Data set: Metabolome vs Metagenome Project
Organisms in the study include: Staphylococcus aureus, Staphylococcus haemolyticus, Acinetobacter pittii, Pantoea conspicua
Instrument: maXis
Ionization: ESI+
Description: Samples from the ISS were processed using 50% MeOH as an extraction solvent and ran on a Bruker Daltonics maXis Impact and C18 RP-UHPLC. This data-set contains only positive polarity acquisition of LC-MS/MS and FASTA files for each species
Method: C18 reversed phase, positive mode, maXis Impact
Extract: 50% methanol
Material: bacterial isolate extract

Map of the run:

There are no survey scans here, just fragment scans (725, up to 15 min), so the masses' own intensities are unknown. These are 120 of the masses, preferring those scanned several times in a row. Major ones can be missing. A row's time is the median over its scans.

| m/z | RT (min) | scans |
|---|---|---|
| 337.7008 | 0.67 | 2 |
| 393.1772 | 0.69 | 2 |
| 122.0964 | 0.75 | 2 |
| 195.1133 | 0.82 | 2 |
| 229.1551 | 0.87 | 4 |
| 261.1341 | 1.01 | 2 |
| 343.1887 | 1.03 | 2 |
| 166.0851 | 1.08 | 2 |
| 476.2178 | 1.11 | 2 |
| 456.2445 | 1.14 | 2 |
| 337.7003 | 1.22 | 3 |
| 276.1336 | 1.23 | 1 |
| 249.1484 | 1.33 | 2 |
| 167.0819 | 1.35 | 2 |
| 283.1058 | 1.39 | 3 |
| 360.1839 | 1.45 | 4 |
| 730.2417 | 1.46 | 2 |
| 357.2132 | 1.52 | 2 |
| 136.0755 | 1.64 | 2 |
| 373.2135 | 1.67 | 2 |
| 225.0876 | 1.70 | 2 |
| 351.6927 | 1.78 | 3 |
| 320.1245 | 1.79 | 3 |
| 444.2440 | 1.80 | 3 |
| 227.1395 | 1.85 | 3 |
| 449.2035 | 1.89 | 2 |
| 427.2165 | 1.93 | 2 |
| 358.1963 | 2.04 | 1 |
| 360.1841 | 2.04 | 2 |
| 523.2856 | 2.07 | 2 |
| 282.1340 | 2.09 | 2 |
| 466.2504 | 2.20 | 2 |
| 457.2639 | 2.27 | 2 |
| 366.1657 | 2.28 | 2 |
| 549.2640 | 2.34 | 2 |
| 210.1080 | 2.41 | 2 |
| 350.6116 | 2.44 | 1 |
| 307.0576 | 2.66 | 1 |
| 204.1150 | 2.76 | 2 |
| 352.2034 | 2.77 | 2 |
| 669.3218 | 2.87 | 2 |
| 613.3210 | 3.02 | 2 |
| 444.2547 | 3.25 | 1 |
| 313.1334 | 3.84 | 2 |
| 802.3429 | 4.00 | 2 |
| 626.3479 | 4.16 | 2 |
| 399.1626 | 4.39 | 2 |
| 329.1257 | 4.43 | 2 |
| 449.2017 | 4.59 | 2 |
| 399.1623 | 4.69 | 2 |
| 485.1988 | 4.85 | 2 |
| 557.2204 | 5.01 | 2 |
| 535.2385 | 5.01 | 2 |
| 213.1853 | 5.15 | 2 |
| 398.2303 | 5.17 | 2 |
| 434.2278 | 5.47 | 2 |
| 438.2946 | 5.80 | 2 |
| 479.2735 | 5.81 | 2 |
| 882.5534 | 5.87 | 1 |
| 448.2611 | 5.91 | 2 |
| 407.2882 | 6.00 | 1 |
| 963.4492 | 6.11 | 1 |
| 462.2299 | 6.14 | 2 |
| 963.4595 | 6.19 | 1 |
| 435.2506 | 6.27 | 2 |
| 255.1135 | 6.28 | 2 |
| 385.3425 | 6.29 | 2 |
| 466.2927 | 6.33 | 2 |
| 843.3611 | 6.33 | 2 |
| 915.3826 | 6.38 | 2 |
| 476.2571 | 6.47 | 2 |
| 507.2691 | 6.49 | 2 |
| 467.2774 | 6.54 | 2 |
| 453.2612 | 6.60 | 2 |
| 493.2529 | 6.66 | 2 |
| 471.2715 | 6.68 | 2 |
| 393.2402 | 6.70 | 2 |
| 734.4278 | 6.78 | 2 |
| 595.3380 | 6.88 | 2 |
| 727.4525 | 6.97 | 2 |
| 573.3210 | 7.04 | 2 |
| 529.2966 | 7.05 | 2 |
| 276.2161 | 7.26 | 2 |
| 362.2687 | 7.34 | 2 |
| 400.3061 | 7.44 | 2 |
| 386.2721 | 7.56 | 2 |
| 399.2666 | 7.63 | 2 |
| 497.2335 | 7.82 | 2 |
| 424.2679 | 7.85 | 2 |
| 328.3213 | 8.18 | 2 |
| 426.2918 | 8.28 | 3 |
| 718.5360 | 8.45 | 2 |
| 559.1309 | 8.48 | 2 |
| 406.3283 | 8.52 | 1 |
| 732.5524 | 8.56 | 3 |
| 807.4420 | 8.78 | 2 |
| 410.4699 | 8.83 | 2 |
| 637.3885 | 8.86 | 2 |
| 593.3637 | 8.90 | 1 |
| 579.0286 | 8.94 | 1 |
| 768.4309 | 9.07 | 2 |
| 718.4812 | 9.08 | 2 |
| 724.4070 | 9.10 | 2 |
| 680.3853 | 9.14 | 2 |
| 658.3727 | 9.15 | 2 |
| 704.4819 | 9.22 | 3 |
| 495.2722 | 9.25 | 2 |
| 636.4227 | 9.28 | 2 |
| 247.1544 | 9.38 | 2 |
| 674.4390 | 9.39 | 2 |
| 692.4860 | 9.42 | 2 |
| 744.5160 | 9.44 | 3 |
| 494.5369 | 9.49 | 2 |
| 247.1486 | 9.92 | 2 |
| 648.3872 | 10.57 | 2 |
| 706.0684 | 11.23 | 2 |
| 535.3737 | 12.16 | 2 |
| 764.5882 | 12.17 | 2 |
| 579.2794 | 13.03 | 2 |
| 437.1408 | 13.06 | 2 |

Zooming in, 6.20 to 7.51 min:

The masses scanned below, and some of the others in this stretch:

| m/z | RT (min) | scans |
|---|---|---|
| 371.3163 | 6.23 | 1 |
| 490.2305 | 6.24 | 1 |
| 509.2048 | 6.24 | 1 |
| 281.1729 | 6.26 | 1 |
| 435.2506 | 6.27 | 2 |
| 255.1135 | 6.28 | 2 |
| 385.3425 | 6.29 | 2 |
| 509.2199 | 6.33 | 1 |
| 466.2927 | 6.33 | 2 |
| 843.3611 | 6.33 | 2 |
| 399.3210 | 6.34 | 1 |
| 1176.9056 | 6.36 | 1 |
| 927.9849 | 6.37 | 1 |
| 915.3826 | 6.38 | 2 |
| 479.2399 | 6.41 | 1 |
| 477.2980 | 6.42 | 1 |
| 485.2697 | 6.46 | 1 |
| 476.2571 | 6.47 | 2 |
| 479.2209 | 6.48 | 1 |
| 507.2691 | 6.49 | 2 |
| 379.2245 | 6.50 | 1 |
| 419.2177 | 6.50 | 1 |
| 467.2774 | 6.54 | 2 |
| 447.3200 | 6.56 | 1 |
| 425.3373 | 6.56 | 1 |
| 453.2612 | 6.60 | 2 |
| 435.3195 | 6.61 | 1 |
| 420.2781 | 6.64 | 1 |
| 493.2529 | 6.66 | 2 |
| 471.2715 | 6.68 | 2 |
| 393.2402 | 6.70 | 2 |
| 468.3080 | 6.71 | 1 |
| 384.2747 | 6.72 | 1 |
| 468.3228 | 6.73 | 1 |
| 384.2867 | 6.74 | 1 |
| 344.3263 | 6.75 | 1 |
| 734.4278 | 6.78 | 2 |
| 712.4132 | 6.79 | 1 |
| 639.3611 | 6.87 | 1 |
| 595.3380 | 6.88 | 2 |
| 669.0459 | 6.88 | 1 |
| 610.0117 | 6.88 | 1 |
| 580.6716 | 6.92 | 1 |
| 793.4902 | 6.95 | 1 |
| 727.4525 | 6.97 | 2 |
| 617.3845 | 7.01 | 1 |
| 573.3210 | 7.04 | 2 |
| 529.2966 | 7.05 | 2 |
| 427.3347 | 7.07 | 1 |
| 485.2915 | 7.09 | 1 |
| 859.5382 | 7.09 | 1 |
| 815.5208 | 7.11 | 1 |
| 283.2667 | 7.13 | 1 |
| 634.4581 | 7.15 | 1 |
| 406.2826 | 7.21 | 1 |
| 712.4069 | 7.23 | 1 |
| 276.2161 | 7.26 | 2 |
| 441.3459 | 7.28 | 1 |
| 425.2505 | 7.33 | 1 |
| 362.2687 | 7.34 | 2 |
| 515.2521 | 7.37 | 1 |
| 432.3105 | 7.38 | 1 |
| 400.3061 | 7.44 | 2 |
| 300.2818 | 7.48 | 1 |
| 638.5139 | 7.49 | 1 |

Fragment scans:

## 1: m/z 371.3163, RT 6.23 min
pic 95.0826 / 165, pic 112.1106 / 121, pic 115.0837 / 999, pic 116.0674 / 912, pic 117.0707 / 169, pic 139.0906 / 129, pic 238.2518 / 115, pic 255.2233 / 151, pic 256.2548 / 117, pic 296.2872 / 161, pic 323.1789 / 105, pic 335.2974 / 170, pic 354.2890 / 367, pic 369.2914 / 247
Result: Mass differences fit NH3 to 354.2890.

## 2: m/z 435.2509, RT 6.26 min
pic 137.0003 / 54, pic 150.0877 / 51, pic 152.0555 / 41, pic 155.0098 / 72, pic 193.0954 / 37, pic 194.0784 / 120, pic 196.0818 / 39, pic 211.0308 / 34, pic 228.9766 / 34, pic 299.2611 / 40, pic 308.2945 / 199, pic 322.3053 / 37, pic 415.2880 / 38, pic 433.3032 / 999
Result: Best ion formula, uncertain: C21H40O7P+. Some main peaks are unassigned, so the spectrum may be mixed.

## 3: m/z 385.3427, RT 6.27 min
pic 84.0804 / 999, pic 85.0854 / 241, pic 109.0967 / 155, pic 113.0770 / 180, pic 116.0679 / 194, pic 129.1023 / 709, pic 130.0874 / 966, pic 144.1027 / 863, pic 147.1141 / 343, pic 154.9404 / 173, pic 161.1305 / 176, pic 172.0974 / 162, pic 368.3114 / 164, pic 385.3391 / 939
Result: Low-mass fragments fit 172.0974 C8H14NO3+, 144.1027 C7H14NO2+, 129.1023 C6H13N2O+, 84.0804 C5H10N+. Often a marker: 84.0804 (lysine or pipecolate immonium); isomers are possible.

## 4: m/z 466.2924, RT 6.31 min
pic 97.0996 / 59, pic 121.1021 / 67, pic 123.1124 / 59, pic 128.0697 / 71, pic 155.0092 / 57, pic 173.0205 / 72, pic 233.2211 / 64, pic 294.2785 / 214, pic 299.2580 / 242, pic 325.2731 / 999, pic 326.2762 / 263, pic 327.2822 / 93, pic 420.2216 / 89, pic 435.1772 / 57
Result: Fragments are those of a lysophosphatidylethanolamine. Mass fits LPE 17:1, C22H44NO7P, as [M+H]+.
Fragment ions:
  m/z 128.0697 C6H10NO2+
  m/z 173.0205 C3H10O6P+
  m/z 294.2785 C19H36NO+
  m/z 299.2580 C18H35O3+
  m/z 325.2731 C20H37O3+

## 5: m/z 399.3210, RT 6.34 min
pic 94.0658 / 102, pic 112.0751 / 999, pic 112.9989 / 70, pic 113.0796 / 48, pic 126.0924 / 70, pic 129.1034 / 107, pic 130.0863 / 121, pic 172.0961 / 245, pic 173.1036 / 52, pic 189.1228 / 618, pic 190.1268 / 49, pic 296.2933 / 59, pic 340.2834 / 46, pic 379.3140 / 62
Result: C22H43N2O4+; most likely C22H42N2O4 as [M+H]+. No structure assigned. (p = 0.93).
Fragment ions:
  m/z 94.0658 C6H8N+
  m/z 112.0751 C6H10NO+
  m/z 112.9989 C3HN2O3+
  m/z 130.0863 C6H12NO2+
  m/z 172.0961 C8H14NO3+
  m/z 189.1228 C8H17N2O3+
  m/z 296.2933 C19H38NO+
  m/z 340.2834 C20H38NO3+ (C2H5NO lost)
Structure candidates for C22H42N2O4 [M+H]+, most likely first:
  CCCCCCCCCCCCCC(=O)NCCCCC(NC(C)=O)C(=O)O (in silico) 0.11
  CCCCCCCCCCCCCC(=O)NC(CCCCNC(C)=O)C(=O)O (in silico) 0.04
  none of these 0.85

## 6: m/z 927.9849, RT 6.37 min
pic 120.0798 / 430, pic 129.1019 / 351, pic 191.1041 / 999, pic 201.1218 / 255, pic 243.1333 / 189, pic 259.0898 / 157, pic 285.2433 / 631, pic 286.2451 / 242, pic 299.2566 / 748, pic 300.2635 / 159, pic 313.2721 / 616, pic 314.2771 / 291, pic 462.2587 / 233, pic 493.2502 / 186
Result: Low-mass fragments fit 120.0798 C8H10N+. Often a marker: 120.0798 (phenylalanine immonium); isomers are possible.

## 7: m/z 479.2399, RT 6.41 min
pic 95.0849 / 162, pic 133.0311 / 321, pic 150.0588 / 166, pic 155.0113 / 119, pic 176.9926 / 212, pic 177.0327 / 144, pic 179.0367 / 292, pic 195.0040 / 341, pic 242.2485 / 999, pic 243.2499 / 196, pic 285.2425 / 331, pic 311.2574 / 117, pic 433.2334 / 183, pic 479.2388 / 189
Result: Mass differences fit CH2O2 to 433.2334. Low-mass fragments fit 95.0849 C7H11+.

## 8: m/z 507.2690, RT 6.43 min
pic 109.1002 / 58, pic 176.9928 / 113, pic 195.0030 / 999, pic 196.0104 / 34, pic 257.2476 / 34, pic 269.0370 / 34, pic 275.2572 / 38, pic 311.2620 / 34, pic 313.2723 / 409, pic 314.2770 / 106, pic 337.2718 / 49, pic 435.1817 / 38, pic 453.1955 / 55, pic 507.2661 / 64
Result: Likely the lipid LPG 16:0 (C22H45O9P, [M+Na]+). (p = 0.81).
Fragment ions:
  m/z 109.1002 C8H13+
  m/z 176.9928 C3H7NaO5P+
  m/z 195.0030 C3H9NaO6P+
  m/z 313.2723 C19H37O3+
  m/z 507.2661 C22H45NaO9P+ precursor

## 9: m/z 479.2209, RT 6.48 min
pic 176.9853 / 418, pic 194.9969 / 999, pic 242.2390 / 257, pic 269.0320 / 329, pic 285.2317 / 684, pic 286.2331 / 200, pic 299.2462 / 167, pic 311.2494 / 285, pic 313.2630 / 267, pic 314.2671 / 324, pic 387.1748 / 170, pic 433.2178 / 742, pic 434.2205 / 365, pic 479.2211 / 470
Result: Not annotated.

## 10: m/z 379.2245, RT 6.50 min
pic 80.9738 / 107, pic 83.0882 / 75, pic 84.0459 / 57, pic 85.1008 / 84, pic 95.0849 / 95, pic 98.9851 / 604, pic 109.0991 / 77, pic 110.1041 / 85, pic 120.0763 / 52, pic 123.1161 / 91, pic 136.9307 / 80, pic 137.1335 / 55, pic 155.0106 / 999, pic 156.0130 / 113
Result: Best ion formula, uncertain: C18H36O6P+. (p = 0.70).
Fragment ions:
  m/z 80.9738 H2O3P+
  m/z 85.1008 C6H13+
  m/z 95.0849 C7H11+
  m/z 123.1161 C9H15+
  m/z 155.0106 C3H8O5P+

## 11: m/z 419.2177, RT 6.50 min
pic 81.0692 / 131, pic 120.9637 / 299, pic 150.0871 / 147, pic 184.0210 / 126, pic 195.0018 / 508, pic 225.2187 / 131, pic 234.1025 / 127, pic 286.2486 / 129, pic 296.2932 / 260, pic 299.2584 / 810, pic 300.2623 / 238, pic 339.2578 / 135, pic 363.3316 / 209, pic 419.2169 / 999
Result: Low-mass fragments fit 81.0692 C6H9+.

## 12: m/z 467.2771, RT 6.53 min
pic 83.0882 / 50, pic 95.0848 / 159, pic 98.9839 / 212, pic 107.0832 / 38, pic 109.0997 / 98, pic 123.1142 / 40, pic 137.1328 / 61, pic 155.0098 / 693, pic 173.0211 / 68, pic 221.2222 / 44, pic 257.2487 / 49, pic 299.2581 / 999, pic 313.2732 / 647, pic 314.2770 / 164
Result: Best ion formula, uncertain: C22H44O8P+. (p = 0.76). Likely class: Glycerophospholipids.
Fragment ions:
  m/z 95.0848 C7H11+
  m/z 98.9839 H4O4P+
  m/z 137.1328 C10H17+
  m/z 155.0098 C3H8O5P+
  m/z 173.0211 C3H10O6P+
  m/z 257.2487 C16H33O2+
  m/z 299.2581 C18H35O3+
  m/z 313.2732 C19H37O3+

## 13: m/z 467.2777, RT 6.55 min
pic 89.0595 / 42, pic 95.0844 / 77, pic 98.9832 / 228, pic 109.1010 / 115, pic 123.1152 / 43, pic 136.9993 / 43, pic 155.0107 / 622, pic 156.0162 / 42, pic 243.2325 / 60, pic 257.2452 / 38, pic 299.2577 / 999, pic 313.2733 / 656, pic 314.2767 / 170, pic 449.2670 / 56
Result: Best ion formula, uncertain: C22H44O8P+. (p = 0.76). Likely class: Glycerophospholipids.
Fragment ions:
  m/z 89.0595 C4H9O2+
  m/z 98.9832 H4O4P+
  m/z 109.1010 C8H13+
  m/z 136.9993 C3H6O4P+
  m/z 155.0107 C3H8O5P+
  m/z 243.2325 C15H31O2+
  m/z 299.2577 C18H35O3+
  m/z 313.2733 C19H37O3+
  m/z 449.2670 C22H42O7P+ (H2O lost)

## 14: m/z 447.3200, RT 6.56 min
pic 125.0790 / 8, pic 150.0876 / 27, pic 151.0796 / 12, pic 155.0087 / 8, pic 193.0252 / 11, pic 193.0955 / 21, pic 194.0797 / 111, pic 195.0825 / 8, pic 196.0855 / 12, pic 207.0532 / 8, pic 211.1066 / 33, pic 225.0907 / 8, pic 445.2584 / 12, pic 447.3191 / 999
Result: C24H44N2NaO4+; most likely C24H44N2O4 as [M+Na]+. No structure assigned. (p = 0.83). Likely class: Carboxylic acids and derivatives. This scan alone may not settle the call.
Fragment ions:
  m/z 193.0955 C8H14N2NaO2+
  m/z 211.1066 C10H15N2O3+
  m/z 447.3191 C24H44N2NaO4+ precursor

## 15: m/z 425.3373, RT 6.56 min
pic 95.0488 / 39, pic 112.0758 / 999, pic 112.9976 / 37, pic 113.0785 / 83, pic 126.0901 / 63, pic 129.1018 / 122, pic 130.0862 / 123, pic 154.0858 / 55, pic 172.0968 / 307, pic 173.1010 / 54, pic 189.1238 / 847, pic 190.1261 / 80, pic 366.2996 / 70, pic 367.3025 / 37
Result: Comes out with scan 14, and the two masses fit one molecule, C24H44N2O4, as [M+Na]+ there and [M+H]+ here. So this ion is probably C24H45N2O4+.
Fragment ions:
  m/z 112.0758 C6H10NO+
  m/z 129.1018 C6H13N2O+
  m/z 130.0862 C6H12NO2+
  m/z 154.0858 C8H12NO2+
  m/z 172.0968 C8H14NO3+
  m/z 189.1238 C8H17N2O3+
  m/z 366.2996 C22H40NO3+ (C2H5NO lost)

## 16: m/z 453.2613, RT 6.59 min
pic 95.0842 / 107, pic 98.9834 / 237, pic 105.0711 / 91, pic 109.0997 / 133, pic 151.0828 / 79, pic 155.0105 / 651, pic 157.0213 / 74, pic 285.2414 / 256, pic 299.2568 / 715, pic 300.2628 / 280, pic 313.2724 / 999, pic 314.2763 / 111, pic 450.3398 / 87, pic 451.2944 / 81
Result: Best ion formula, uncertain: C21H42O8P+. (p = 0.80). Likely class: Glycerophospholipids.
Fragment ions:
  m/z 98.9834 H4O4P+
  m/z 155.0105 C3H8O5P+
  m/z 285.2414 C17H33O3+
  m/z 299.2568 C18H35O3+
  m/z 313.2724 C19H37O3+

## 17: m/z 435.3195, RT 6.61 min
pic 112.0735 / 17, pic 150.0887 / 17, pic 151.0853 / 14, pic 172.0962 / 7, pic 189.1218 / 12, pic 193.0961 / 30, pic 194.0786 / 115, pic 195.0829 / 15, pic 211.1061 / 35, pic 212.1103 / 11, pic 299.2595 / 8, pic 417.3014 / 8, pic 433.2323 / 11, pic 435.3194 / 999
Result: C23H44N2NaO4+; most likely C23H44N2O4 as [M+Na]+. No structure assigned. (p = 0.92).
Fragment ions:
  m/z 112.0735 C4H11NNaO+
  m/z 150.0887 C7H13NNaO+
  m/z 172.0962 C8H14NO3+
  m/z 193.0961 C10H13N2O2+
  m/z 194.0786 C8H13NNaO3+
  m/z 211.1061 C8H16N2NaO3+
  m/z 299.2595 C18H35O3+
  m/z 435.3194 C23H44N2NaO4+ precursor
Structure candidates for C23H44N2O4 [M+Na]+, most likely first:
  CCCCCCCCCCCCCCC(=O)NC(CCCCNC(C)=O)C(=O)O (in silico) 0.13
  CCCCCCCCCCCCCCC(=O)NCCCCC(NC(C)=O)C(=O)O (in silico) 0.03
  N-Stearoyl glutamine, CCCCCCCCCCCCCCCCCC(=O)NC(CCC(N)=O)C(=O)O 0.03
  none of these 0.81

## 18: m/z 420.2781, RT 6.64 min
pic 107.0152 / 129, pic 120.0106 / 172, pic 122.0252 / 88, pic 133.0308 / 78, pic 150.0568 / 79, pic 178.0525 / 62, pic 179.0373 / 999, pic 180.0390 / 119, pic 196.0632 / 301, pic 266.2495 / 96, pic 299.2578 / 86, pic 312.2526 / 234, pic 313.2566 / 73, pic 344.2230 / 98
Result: C21H42NO5S+; most likely C21H41NO5S as [M+H]+. No structure assigned. (p = 0.89). Likely class: Carboxylic acids and derivatives.
Fragment ions:
  m/z 107.0152 C3H7O2S+
  m/z 120.0106 C3H6NO2S+
  m/z 133.0308 C5H9O2S+
  m/z 178.0525 C6H12NO3S+
  m/z 179.0373 C6H11O4S+
  m/z 196.0632 C6H14NO4S+
  m/z 299.2578 C18H35O3+
  m/z 312.2526 C18H34NO3+
  m/z 344.2230 C18H34NO3S+ (C3H8O2 lost)
Structure candidates for C21H41NO5S [M+H]+, most likely first:
  CCCCCCCCCCCCCCC(=O)NC(CSCC(O)CO)C(=O)O (in silico) 0.23
  none of these 0.77

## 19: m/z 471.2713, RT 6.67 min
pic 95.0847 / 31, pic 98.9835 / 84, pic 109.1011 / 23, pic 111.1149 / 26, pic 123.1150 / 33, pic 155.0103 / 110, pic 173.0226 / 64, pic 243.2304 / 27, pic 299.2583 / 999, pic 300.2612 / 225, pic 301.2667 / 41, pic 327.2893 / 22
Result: [M+H]+ of LPG 15:0, C21H43O9P. (p = 0.96).
Fragment ions:
  m/z 98.9835 H4O4P+
  m/z 155.0103 C3H8O5P+
  m/z 299.2583 C18H35O3+

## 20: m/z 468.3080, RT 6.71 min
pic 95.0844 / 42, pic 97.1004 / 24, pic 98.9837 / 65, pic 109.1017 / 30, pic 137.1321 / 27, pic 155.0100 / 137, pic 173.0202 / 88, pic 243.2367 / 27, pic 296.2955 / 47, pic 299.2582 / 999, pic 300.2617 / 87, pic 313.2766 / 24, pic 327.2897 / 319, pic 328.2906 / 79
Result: Level 3: LPE 17:0 | C22H46NO7P | [M+H]+.
Fragment ions:
  m/z 95.0844 C7H11+
  m/z 98.9837 H4O4P+
  m/z 155.0100 C3H8O5P+
  m/z 173.0202 C3H10O6P+
  m/z 296.2955 C19H38NO+
  m/z 299.2582 C18H35O3+
  m/z 327.2897 C20H39O3+

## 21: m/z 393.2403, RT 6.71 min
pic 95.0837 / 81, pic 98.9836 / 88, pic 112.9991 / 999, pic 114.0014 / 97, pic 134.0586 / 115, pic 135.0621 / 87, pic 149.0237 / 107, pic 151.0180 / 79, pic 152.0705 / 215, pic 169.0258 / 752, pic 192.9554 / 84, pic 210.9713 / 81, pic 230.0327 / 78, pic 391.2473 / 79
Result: Best ion formula, uncertain: C19H38O6P+. (p = 0.62).
Fragment ions:
  m/z 98.9836 H4O4P+
  m/z 112.9991 CH6O4P+
  m/z 149.0237 C8H5O3+
  m/z 169.0258 C4H10O5P+

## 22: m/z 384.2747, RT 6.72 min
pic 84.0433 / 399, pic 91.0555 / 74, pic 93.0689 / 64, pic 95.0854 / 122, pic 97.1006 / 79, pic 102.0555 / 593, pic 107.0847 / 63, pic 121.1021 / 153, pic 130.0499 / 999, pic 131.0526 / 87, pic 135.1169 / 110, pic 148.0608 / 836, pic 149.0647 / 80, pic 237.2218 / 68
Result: A weak lead: FA 16:1 amide of glutamic acid, C21H37NO5, [M+H]+. (p = 0.60).
Fragment ions:
  m/z 84.0433 C4H6NO+
  m/z 93.0689 C7H9+
  m/z 95.0854 C7H11+
  m/z 97.1006 C7H13+
  m/z 102.0555 C4H8NO2+
  m/z 107.0847 C8H11+
  m/z 130.0499 C5H8NO3+
  m/z 135.1169 C10H15+
  m/z 148.0608 C5H10NO4+
  m/z 237.2218 C16H29O+

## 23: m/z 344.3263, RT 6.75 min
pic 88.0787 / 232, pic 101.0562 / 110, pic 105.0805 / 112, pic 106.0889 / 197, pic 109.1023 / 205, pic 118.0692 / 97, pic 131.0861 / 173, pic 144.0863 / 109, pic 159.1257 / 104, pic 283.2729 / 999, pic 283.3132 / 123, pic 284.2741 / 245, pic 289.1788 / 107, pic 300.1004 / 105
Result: Low-mass fragments fit 131.0861 C10H11+. Ranked ion formulas (unconfirmed): C19H42N3O2+ 0.10.

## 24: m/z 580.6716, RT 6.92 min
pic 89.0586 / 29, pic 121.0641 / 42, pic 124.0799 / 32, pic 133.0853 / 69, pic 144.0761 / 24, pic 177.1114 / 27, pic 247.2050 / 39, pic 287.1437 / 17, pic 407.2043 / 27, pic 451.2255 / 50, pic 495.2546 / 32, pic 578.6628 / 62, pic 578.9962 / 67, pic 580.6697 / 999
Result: Low-mass fragments fit 144.0761 C5H10N3O2+, 89.0586 C4H9O2+. Often a marker: 89.0586 (polyethylene glycol unit); isomers are possible.

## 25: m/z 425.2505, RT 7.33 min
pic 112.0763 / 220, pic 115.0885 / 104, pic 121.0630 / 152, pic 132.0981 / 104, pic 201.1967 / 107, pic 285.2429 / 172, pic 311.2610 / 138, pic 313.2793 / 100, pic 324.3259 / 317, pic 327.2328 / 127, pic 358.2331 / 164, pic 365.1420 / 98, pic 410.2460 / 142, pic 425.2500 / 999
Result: Low-mass fragments fit 112.0763 C6H10NO+.

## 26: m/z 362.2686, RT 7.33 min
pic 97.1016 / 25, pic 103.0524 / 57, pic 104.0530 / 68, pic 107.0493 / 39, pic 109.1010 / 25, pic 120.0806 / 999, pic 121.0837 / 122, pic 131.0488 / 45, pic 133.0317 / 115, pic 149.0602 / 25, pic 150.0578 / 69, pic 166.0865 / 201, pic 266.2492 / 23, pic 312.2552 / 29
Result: C22H36NO3+; most likely C22H35NO3 as [M+H]+. No structure assigned. (p = 0.96). Likely class: Carboxylic acids and derivatives.
Fragment ions:
  m/z 120.0806 C8H10N+
  m/z 131.0488 C9H7O+
  m/z 166.0865 C9H12NO2+
Structure candidates for C22H35NO3 [M+H]+, most likely first:
  3-phenyl-2-(tridecanoylamino)propanoic acid, CCCCCCCCCCCCC(=O)NC(Cc1ccccc1)C(=O)O (in silico) 0.07
  none of these 0.93

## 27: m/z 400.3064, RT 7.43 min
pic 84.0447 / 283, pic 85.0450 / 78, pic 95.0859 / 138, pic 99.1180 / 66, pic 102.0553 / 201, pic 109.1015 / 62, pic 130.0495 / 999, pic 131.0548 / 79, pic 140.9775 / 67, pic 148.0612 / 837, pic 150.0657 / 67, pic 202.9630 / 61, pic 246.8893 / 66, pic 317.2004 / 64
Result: [M+H]+ of C22H41NO5; a weak lead is 2-(heptadecanoylamino)pentanedioic acid, CCCCCCCCCCCCCCCCC(=O)NC(CCC(=O)O)C(=O)O or something close to it. This structure is predicted, not taken from a compound database. (p = 0.57). Likely class: Carboxylic acids and derivatives.
Fragment ions:
  m/z 84.0447 C4H6NO+
  m/z 95.0859 C7H11+
  m/z 102.0553 C4H8NO2+
  m/z 109.1015 C8H13+
  m/z 130.0495 C5H8NO3+
  m/z 148.0612 C5H10NO4+

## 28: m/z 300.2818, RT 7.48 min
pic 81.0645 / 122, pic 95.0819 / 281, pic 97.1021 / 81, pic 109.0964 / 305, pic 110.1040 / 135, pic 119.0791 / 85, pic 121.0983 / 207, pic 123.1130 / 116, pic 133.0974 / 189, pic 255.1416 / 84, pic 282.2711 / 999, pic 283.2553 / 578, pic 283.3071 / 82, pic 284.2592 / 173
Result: Mass differences fit NH3 to 283.2553, H2O to 282.2711.

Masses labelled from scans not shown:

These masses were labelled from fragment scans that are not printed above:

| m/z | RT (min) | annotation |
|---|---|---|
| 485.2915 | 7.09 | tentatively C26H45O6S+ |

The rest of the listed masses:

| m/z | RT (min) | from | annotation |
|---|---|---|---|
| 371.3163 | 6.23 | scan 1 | no label |
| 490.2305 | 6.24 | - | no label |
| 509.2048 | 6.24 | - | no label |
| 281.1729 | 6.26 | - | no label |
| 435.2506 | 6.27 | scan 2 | tentatively C21H40O7P+ (the spectrum may be mixed) |
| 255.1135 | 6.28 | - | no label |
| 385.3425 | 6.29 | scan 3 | no label |
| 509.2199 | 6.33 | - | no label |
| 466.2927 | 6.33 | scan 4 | LPE 17:1, C22H44NO7P [M+H]+ |
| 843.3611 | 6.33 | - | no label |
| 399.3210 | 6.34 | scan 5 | probably C22H42N2O4 [M+H]+ |
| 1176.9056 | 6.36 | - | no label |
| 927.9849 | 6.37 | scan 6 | no label |
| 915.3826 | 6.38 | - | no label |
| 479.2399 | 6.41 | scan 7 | no label |
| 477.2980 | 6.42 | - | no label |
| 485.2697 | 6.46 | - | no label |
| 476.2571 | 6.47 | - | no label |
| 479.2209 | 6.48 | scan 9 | no label |
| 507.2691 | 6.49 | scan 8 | likely LPG 16:0, C22H45O9P [M+Na]+ |
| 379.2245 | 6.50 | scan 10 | tentatively C18H36O6P+ |
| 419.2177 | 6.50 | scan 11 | no label |
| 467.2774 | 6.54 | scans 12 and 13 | tentatively C22H44O8P+ |
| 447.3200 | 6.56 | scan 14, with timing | probably [M+Na]+ of the molecule that gives 425.3373 (C24H44N2O4) |
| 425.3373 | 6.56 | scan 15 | probably C24H44N2O4 [M+H]+ |
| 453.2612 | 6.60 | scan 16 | tentatively C21H42O8P+ |
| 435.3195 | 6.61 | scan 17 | probably C23H44N2O4 [M+Na]+ |
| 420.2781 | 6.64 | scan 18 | probably C21H41NO5S [M+H]+ |
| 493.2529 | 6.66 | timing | probably [M+Na]+ of the molecule that gives 471.2715 (LPG 15:0) |
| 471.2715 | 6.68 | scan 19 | LPG 15:0, C21H43O9P [M+H]+ |
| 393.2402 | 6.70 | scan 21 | tentatively C19H38O6P+ |
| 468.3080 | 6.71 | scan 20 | LPE 17:0, C22H46NO7P [M+H]+ |
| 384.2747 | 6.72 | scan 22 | tentatively FA 16:1 amide of glutamic acid, C21H37NO5 [M+H]+ |
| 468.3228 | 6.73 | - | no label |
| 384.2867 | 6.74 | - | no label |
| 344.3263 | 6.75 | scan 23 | no label |
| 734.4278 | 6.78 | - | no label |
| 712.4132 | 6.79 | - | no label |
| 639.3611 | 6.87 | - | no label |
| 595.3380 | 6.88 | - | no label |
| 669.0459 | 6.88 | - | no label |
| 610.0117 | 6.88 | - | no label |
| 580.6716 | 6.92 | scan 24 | no label |
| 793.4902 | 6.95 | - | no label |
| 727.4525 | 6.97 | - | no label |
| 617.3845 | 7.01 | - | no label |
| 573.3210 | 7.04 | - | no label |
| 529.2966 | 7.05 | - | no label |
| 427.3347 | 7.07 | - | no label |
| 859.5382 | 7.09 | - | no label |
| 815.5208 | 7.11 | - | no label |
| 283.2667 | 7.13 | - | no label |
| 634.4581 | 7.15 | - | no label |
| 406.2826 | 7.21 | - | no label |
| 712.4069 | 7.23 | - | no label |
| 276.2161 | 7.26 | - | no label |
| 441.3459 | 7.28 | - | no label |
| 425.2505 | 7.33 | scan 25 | no label |
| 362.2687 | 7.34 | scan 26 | probably C22H35NO3 [M+H]+ |
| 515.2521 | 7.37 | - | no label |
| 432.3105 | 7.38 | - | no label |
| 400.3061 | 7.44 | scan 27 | tentatively 2-(heptadecanoylamino)pentanedioic acid or an isomer, C22H41NO5 [M+H]+ |
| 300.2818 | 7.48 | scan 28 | no label |
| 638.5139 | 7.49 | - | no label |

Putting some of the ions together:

- At 6.56 min, 2 masses probably come from one molecule, C24H44N2O4: 425.3373 [M+H]+ and 447.3200 [M+Na]+.
- At 6.68 min, 2 masses probably come from one molecule, LPG 15:0 (C21H43O9P): 471.2715 [M+H]+ and 493.2529 [M+Na]+.